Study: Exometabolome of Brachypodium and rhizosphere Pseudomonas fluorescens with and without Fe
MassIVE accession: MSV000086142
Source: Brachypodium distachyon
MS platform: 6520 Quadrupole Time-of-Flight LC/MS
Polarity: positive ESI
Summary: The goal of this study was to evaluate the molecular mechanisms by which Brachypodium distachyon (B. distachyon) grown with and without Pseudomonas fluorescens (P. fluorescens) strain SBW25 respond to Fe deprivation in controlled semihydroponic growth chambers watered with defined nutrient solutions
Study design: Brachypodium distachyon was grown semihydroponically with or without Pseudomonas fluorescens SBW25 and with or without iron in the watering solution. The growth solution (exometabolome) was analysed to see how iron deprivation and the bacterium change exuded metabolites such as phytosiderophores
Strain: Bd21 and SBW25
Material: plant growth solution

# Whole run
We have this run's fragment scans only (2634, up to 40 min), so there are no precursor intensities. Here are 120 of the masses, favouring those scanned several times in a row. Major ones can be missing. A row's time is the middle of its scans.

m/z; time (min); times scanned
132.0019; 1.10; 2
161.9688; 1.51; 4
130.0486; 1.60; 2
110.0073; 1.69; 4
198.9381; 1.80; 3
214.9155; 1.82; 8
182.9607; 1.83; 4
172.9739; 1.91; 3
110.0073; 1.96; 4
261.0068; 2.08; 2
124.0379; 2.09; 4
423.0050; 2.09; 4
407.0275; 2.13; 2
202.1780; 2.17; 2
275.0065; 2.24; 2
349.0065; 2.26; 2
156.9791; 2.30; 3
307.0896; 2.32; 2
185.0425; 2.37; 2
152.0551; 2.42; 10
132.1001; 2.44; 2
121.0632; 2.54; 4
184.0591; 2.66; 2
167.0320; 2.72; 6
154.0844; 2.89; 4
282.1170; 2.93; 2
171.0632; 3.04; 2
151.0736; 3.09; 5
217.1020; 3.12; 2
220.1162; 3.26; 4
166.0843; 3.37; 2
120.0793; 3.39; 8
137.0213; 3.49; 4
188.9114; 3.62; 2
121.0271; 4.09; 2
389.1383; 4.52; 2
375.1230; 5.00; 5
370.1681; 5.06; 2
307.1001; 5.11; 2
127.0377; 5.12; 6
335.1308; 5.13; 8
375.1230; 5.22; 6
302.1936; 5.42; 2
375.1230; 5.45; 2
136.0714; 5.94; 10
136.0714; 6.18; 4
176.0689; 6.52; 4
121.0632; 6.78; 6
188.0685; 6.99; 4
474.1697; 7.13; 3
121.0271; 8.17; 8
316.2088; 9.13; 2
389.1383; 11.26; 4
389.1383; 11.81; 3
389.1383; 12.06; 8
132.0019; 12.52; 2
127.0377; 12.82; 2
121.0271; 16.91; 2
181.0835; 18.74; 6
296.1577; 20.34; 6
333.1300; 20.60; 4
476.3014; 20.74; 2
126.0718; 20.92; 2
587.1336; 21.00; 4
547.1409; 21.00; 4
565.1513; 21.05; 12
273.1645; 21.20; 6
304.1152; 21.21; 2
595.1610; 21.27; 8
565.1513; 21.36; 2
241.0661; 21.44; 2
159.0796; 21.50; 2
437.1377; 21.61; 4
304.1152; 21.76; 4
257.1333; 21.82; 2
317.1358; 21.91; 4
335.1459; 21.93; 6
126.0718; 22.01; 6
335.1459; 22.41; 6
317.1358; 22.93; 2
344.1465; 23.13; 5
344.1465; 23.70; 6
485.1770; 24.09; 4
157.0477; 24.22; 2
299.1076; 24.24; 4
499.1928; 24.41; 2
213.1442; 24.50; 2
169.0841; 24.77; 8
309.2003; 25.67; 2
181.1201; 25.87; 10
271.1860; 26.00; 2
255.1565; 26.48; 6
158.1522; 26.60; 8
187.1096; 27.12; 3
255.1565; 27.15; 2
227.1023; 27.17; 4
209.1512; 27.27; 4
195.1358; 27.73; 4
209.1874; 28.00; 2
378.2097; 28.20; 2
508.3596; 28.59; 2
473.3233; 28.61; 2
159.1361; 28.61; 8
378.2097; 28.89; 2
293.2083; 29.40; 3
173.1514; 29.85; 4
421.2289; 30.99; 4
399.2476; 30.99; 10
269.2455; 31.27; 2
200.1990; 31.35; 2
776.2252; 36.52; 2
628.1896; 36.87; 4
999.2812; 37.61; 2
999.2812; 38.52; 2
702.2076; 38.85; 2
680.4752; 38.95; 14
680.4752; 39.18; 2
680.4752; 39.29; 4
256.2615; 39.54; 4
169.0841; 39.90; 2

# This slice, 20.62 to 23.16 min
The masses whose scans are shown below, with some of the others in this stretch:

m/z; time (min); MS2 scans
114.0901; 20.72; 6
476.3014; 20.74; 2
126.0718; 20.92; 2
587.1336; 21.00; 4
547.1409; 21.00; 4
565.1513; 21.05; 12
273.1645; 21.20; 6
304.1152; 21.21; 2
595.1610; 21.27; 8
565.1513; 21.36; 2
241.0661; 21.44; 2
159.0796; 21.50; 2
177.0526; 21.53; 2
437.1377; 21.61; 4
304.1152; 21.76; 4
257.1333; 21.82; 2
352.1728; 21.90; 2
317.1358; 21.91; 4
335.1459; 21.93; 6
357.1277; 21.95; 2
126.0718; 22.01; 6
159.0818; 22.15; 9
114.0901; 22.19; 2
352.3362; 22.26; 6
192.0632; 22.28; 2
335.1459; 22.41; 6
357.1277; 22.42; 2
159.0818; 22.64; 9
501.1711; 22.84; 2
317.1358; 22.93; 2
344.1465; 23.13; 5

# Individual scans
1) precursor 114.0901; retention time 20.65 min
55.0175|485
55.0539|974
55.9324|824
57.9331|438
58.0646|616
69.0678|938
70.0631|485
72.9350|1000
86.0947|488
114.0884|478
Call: Ion C6H12NO+, likely [M+H]+ of C6H11NO; structure open. Much of the strong signal is not assigned to this ion.

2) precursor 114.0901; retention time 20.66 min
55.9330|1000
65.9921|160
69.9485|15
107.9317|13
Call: Best ion formula, uncertain: C6H12NO+. Much of the strong signal is not assigned to this ion.

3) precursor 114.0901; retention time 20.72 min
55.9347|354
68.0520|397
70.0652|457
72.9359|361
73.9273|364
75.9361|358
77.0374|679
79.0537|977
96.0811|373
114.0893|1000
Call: Ion C6H12NO+, likely [M+H]+ of C6H11NO; structure open. Much of the strong signal is not assigned to this ion.

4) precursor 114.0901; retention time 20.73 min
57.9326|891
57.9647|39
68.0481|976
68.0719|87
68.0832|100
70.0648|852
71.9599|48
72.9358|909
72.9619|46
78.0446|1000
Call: Ion C6H12NO+, likely [M+H]+ of C6H11NO; structure open. Much of the strong signal is not assigned to this ion.

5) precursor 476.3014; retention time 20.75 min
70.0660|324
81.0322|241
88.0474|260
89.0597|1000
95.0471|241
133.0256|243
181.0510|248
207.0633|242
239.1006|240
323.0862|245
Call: Best ion formula, uncertain: C20H46NO11+. A better scan would help confirm this. Much of the strong signal is not assigned to this ion.

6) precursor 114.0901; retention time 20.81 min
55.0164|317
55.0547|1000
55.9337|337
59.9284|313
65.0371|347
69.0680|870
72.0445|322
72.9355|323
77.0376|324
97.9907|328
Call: Ion C6H12NO+, likely [M+H]+ of C6H11NO; structure open. Much of the strong signal is not assigned to this ion.

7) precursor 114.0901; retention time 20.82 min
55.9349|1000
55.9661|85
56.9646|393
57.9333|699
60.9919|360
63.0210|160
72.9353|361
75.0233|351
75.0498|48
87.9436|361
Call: Reads as inorganic or metal-containing ion.

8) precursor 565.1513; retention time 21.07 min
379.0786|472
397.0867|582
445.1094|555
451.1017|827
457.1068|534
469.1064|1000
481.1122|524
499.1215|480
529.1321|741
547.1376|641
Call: [M+H]+ of C26H28O14: Isoschaftoside, O=c1cc(-c2ccc(O)cc2)oc2c(C3OC(CO)C(O)C(O)C3O)c(O)c(C3OCC(O)C(O)C3O)c(O)c12, or an isomer much like it.
Peak assignments: m/z 547.1376 C26H27O13+ loss of H2O | m/z 529.1321 C26H25O12+ loss of 2 H2O | m/z 499.1215 C25H23O11+ | m/z 469.1064 C24H21O10+ | m/z 457.1068 C23H21O10+ loss of C3H8O4 | m/z 451.1017 C17H23O14+ loss of C9H6 | m/z 445.1094 C22H21O10+ loss of C4H8O4 | m/z 397.0867 C21H17O8+ loss of C5H12O6

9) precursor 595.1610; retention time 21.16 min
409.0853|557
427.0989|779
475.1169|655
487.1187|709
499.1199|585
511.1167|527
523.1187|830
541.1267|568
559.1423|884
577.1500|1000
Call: Ion formula C27H31O15+; adduct and structure open.
Peak assignments: m/z 577.1500 C27H29O14+ loss of H2O | m/z 559.1423 C27H27O13+ loss of 2 H2O | m/z 541.1267 C27H25O12+ loss of 3 H2O | m/z 523.1187 C27H23O11+ | m/z 511.1167 C26H23O11+ | m/z 499.1199 C25H23O11+ | m/z 487.1187 C24H23O11+ loss of C3H8O4 | m/z 475.1169 C23H23O11+ loss of C4H8O4 | m/z 427.0989 C22H19O9+ loss of C5H12O6

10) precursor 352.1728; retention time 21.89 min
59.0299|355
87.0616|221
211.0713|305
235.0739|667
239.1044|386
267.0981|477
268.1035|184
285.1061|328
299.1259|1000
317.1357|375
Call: Ion formula C18H26NO6+; adduct and structure open.
Peak assignments: m/z 317.1357 C18H21O5+ loss of H2O + NH3 | m/z 299.1259 C18H19O4+ loss of 2 H2O + NH3 | m/z 267.0981 C17H15O3+ | m/z 239.1044 C16H15O2+ | m/z 235.0739 C16H11O2+

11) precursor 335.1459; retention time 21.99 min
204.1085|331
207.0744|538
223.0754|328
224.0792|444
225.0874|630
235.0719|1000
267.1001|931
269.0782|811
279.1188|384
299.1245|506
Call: Ion C18H23O6+, likely [M+H]+ of C18H22O6; structure open.

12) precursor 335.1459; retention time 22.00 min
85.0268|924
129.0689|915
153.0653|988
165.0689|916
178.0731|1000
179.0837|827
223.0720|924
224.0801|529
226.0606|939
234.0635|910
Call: Best ion formula, uncertain: C18H23O6+. A better scan would help confirm this. Much of the strong signal is not assigned to this ion.

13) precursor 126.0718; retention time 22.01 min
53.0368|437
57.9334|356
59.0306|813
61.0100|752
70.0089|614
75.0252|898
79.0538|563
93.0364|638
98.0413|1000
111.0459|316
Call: Reads as inorganic or metal-containing ion. A better scan would help confirm this.

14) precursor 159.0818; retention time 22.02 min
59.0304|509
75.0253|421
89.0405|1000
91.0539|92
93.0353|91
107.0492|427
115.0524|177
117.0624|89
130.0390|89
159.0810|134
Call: Fragments with one fitting formula: 107.0492 C7H7O+, 91.0539 C7H7+.

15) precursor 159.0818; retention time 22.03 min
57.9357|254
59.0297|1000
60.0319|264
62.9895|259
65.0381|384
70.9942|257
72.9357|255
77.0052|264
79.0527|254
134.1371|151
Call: Fragments with one fitting formula: 65.0381 C5H5+.

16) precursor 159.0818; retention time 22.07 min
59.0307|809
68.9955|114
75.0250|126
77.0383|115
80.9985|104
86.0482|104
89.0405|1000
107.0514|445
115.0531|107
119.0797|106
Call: Fragments with one fitting formula: 77.0383 C6H5+.

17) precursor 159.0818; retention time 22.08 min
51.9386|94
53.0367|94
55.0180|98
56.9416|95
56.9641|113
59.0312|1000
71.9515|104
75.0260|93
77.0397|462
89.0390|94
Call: Fragments with one fitting formula: 55.0180 C3H3O+.

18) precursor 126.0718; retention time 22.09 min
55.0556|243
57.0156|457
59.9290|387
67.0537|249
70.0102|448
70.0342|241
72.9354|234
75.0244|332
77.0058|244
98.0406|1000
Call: Reads as inorganic or metal-containing ion. A better scan would help confirm this.

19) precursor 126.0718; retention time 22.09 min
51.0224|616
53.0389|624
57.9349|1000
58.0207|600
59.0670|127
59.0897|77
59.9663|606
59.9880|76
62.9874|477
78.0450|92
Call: Reads as inorganic or metal-containing ion. A better scan would help confirm this.

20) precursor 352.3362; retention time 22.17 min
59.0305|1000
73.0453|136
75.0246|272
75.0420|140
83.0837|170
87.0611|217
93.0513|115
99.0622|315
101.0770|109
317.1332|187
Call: No annotation.

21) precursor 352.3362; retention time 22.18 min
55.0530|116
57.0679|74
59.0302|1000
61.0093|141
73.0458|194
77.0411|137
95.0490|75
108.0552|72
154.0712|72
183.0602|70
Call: Fragments with one fitting formula: 95.0490 C6H7O+, 55.0530 C4H7+.

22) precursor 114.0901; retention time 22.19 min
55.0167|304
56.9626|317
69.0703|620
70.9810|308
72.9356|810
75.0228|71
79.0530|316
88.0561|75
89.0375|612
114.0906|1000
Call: Ion formula C6H12NO+; adduct and structure open. A better scan would help confirm this.

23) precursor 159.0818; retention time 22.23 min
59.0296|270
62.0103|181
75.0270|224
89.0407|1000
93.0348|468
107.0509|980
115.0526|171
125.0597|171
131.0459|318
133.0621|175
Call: Unassigned.

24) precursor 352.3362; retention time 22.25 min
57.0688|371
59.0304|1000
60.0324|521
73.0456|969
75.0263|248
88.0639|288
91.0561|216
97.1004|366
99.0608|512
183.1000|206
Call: Fragments with one fitting formula: 97.1004 C7H13+, 57.0688 C4H9+.

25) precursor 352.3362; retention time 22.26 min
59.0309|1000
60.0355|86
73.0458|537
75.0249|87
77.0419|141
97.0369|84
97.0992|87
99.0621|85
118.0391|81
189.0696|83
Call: No confident match or formula.

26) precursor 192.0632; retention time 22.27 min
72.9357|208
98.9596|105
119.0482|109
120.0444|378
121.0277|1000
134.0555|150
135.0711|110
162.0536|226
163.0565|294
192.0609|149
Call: Best ion formula, uncertain: C10H10NO3+. A better scan would help confirm this.
Peak assignments: m/z 162.0536 C9H8NO2+ loss of CH2O | m/z 121.0277 C7H5O2+ loss of C3H5NO | m/z 120.0444 C7H6NO+ loss of C3H4O2 | m/z 119.0482 C8H7O+ loss of C2H3NO2

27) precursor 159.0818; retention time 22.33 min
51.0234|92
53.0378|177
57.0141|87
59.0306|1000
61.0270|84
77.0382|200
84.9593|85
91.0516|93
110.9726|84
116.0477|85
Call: Fragments with one fitting formula: 77.0382 C6H5+, 53.0378 C4H5+, 51.0234 C4H3+.

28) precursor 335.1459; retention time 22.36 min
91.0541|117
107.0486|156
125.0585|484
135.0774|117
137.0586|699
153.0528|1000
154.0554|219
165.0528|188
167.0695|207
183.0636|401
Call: Ion C18H23O6+, likely [M+H]+ of C18H22O6; structure open.
Peak assignments: m/z 183.0636 C9H11O4+ loss of C9H12O2 | m/z 167.0695 C9H11O3+ loss of C9H12O3 | m/z 165.0528 C9H9O3+ loss of C9H14O3 | m/z 153.0528 C8H9O3+ loss of C10H14O3 | m/z 137.0586 C8H9O2+ loss of C10H14O4 | m/z 125.0585 C7H9O2+ | m/z 107.0486 C7H7O+ | m/z 91.0541 C7H7+

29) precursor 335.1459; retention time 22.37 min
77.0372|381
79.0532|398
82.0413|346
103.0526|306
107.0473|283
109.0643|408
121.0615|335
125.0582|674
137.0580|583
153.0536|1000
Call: Best ion formula, uncertain: C18H23O6+.
Peak assignments: m/z 153.0536 C8H9O3+ loss of C10H14O3 | m/z 137.0580 C8H9O2+ loss of C10H14O4 | m/z 125.0582 C7H9O2+ | m/z 109.0643 C7H9O+ | m/z 107.0473 C7H7O+ | m/z 103.0526 C8H7+ | m/z 79.0532 C6H7+ | m/z 77.0372 C6H5+

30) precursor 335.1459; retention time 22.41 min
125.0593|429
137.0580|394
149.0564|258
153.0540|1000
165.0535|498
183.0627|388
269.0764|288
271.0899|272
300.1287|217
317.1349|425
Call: Ion C18H23O6+, likely [M+H]+ of C18H22O6; structure open.
Peak assignments: m/z 317.1349 C18H21O5+ loss of H2O | m/z 183.0627 C9H11O4+ loss of C9H12O2 | m/z 165.0535 C9H9O3+ loss of C9H14O3 | m/z 153.0540 C8H9O3+ loss of C10H14O3 | m/z 137.0580 C8H9O2+ loss of C10H14O4 | m/z 125.0593 C7H9O2+

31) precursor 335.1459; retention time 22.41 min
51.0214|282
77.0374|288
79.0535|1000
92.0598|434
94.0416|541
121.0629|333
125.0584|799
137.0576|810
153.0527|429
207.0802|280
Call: Ion C18H23O6+, likely [M+H]+ of C18H22O6; structure open.
Possible structures for C18H22O6 [M+H]+ (probability): COc1ccc(C(O)C(CO)Oc2ccccc2OC)cc1OC (20%) | COc1cc(OC)cc(C(O)C(CO)Oc2ccccc2OC)c1 (3%) | not listed (77%)
Peak assignments: m/z 153.0527 C8H9O3+ loss of C10H14O3 | m/z 137.0576 C8H9O2+ loss of C10H14O4 | m/z 125.0584 C7H9O2+ | m/z 121.0629 C8H9O+ | m/z 94.0416 C6H6O+• | m/z 79.0535 C6H7+ | m/z 77.0374 C6H5+

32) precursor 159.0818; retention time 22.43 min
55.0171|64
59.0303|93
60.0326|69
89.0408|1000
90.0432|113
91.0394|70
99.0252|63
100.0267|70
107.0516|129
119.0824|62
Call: Tentative formulas, best first: C8H15OS+ 0.30. Fragments with one fitting formula: 55.0171 C3H3O+.

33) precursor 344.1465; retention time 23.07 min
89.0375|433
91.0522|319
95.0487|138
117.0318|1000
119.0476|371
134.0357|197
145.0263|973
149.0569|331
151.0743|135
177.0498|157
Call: Ion formula C19H22NO5+; adduct and structure open. Class: Cinnamic acids and derivatives.
Peak assignments: m/z 151.0743 C9H11O2+ loss of C10H11NO3 | m/z 145.0263 C9H5O2+ loss of C10H17NO3 | m/z 134.0357 C8H6O2+• | m/z 119.0476 C8H7O+ | m/z 117.0318 C8H5O+ | m/z 95.0487 C6H7O+ | m/z 89.0375 C7H5+

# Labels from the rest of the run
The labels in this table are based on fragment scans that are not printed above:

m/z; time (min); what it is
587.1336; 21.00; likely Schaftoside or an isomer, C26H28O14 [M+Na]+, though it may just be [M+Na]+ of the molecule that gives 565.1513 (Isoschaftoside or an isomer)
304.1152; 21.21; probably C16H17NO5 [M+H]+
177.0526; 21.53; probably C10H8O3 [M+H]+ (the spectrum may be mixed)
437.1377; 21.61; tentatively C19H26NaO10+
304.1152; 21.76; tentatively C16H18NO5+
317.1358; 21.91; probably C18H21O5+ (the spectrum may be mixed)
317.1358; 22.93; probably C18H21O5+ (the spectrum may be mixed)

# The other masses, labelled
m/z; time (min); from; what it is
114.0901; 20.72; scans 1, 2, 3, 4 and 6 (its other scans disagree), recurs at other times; probably C6H11NO [M+H]+ (the spectrum may be mixed) (perhaps background, or a peak's tail)
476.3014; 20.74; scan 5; tentatively C20H46NO11+ (the spectrum may be mixed)
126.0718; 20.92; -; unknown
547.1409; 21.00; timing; probably [M+H-H2O]+ of the molecule that gives 565.1513 (Isoschaftoside or an isomer)
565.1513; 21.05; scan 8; Isoschaftoside or an isomer, C26H28O14 [M+H]+
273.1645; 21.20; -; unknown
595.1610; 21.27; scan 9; C27H31O15+
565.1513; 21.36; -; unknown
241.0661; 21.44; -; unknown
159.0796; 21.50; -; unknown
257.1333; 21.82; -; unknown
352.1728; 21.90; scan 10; C18H26NO6+
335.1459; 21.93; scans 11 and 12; probably C18H22O6 [M+H]+
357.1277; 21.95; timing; probably [M+Na]+ of the molecule that gives 335.1459 (C18H22O6)
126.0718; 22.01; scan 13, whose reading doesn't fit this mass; unknown
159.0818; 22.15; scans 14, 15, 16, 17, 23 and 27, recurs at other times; unknown (perhaps background, or a peak's tail)
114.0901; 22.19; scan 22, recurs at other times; probably C6H12NO+ (perhaps background, or a peak's tail)
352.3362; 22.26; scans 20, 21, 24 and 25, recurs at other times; unknown (perhaps background, or a peak's tail)
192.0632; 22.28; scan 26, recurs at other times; tentatively C10H10NO3+ (perhaps background, or a peak's tail)
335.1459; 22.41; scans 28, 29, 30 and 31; probably C18H22O6 [M+H]+
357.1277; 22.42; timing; probably [M+Na]+ of the molecule that gives 335.1459 (C18H22O6)
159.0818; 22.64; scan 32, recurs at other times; unknown (perhaps background, or a peak's tail)
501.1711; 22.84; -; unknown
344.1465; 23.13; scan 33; C19H22NO5+

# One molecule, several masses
- At 21.05 min, 2 masses probably come from one molecule, Isoschaftoside or an isomer (C26H28O14): 565.1513 [M+H]+ and 547.1409 [M+H-H2O]+.
- At 21.93 min, 2 masses probably come from one molecule, C18H22O6: 335.1459 [M+H]+ and 357.1277 [M+Na]+.
- At 22.41 min, 2 masses probably come from one molecule, C18H22O6: 335.1459 [M+H]+ and 357.1277 [M+Na]+.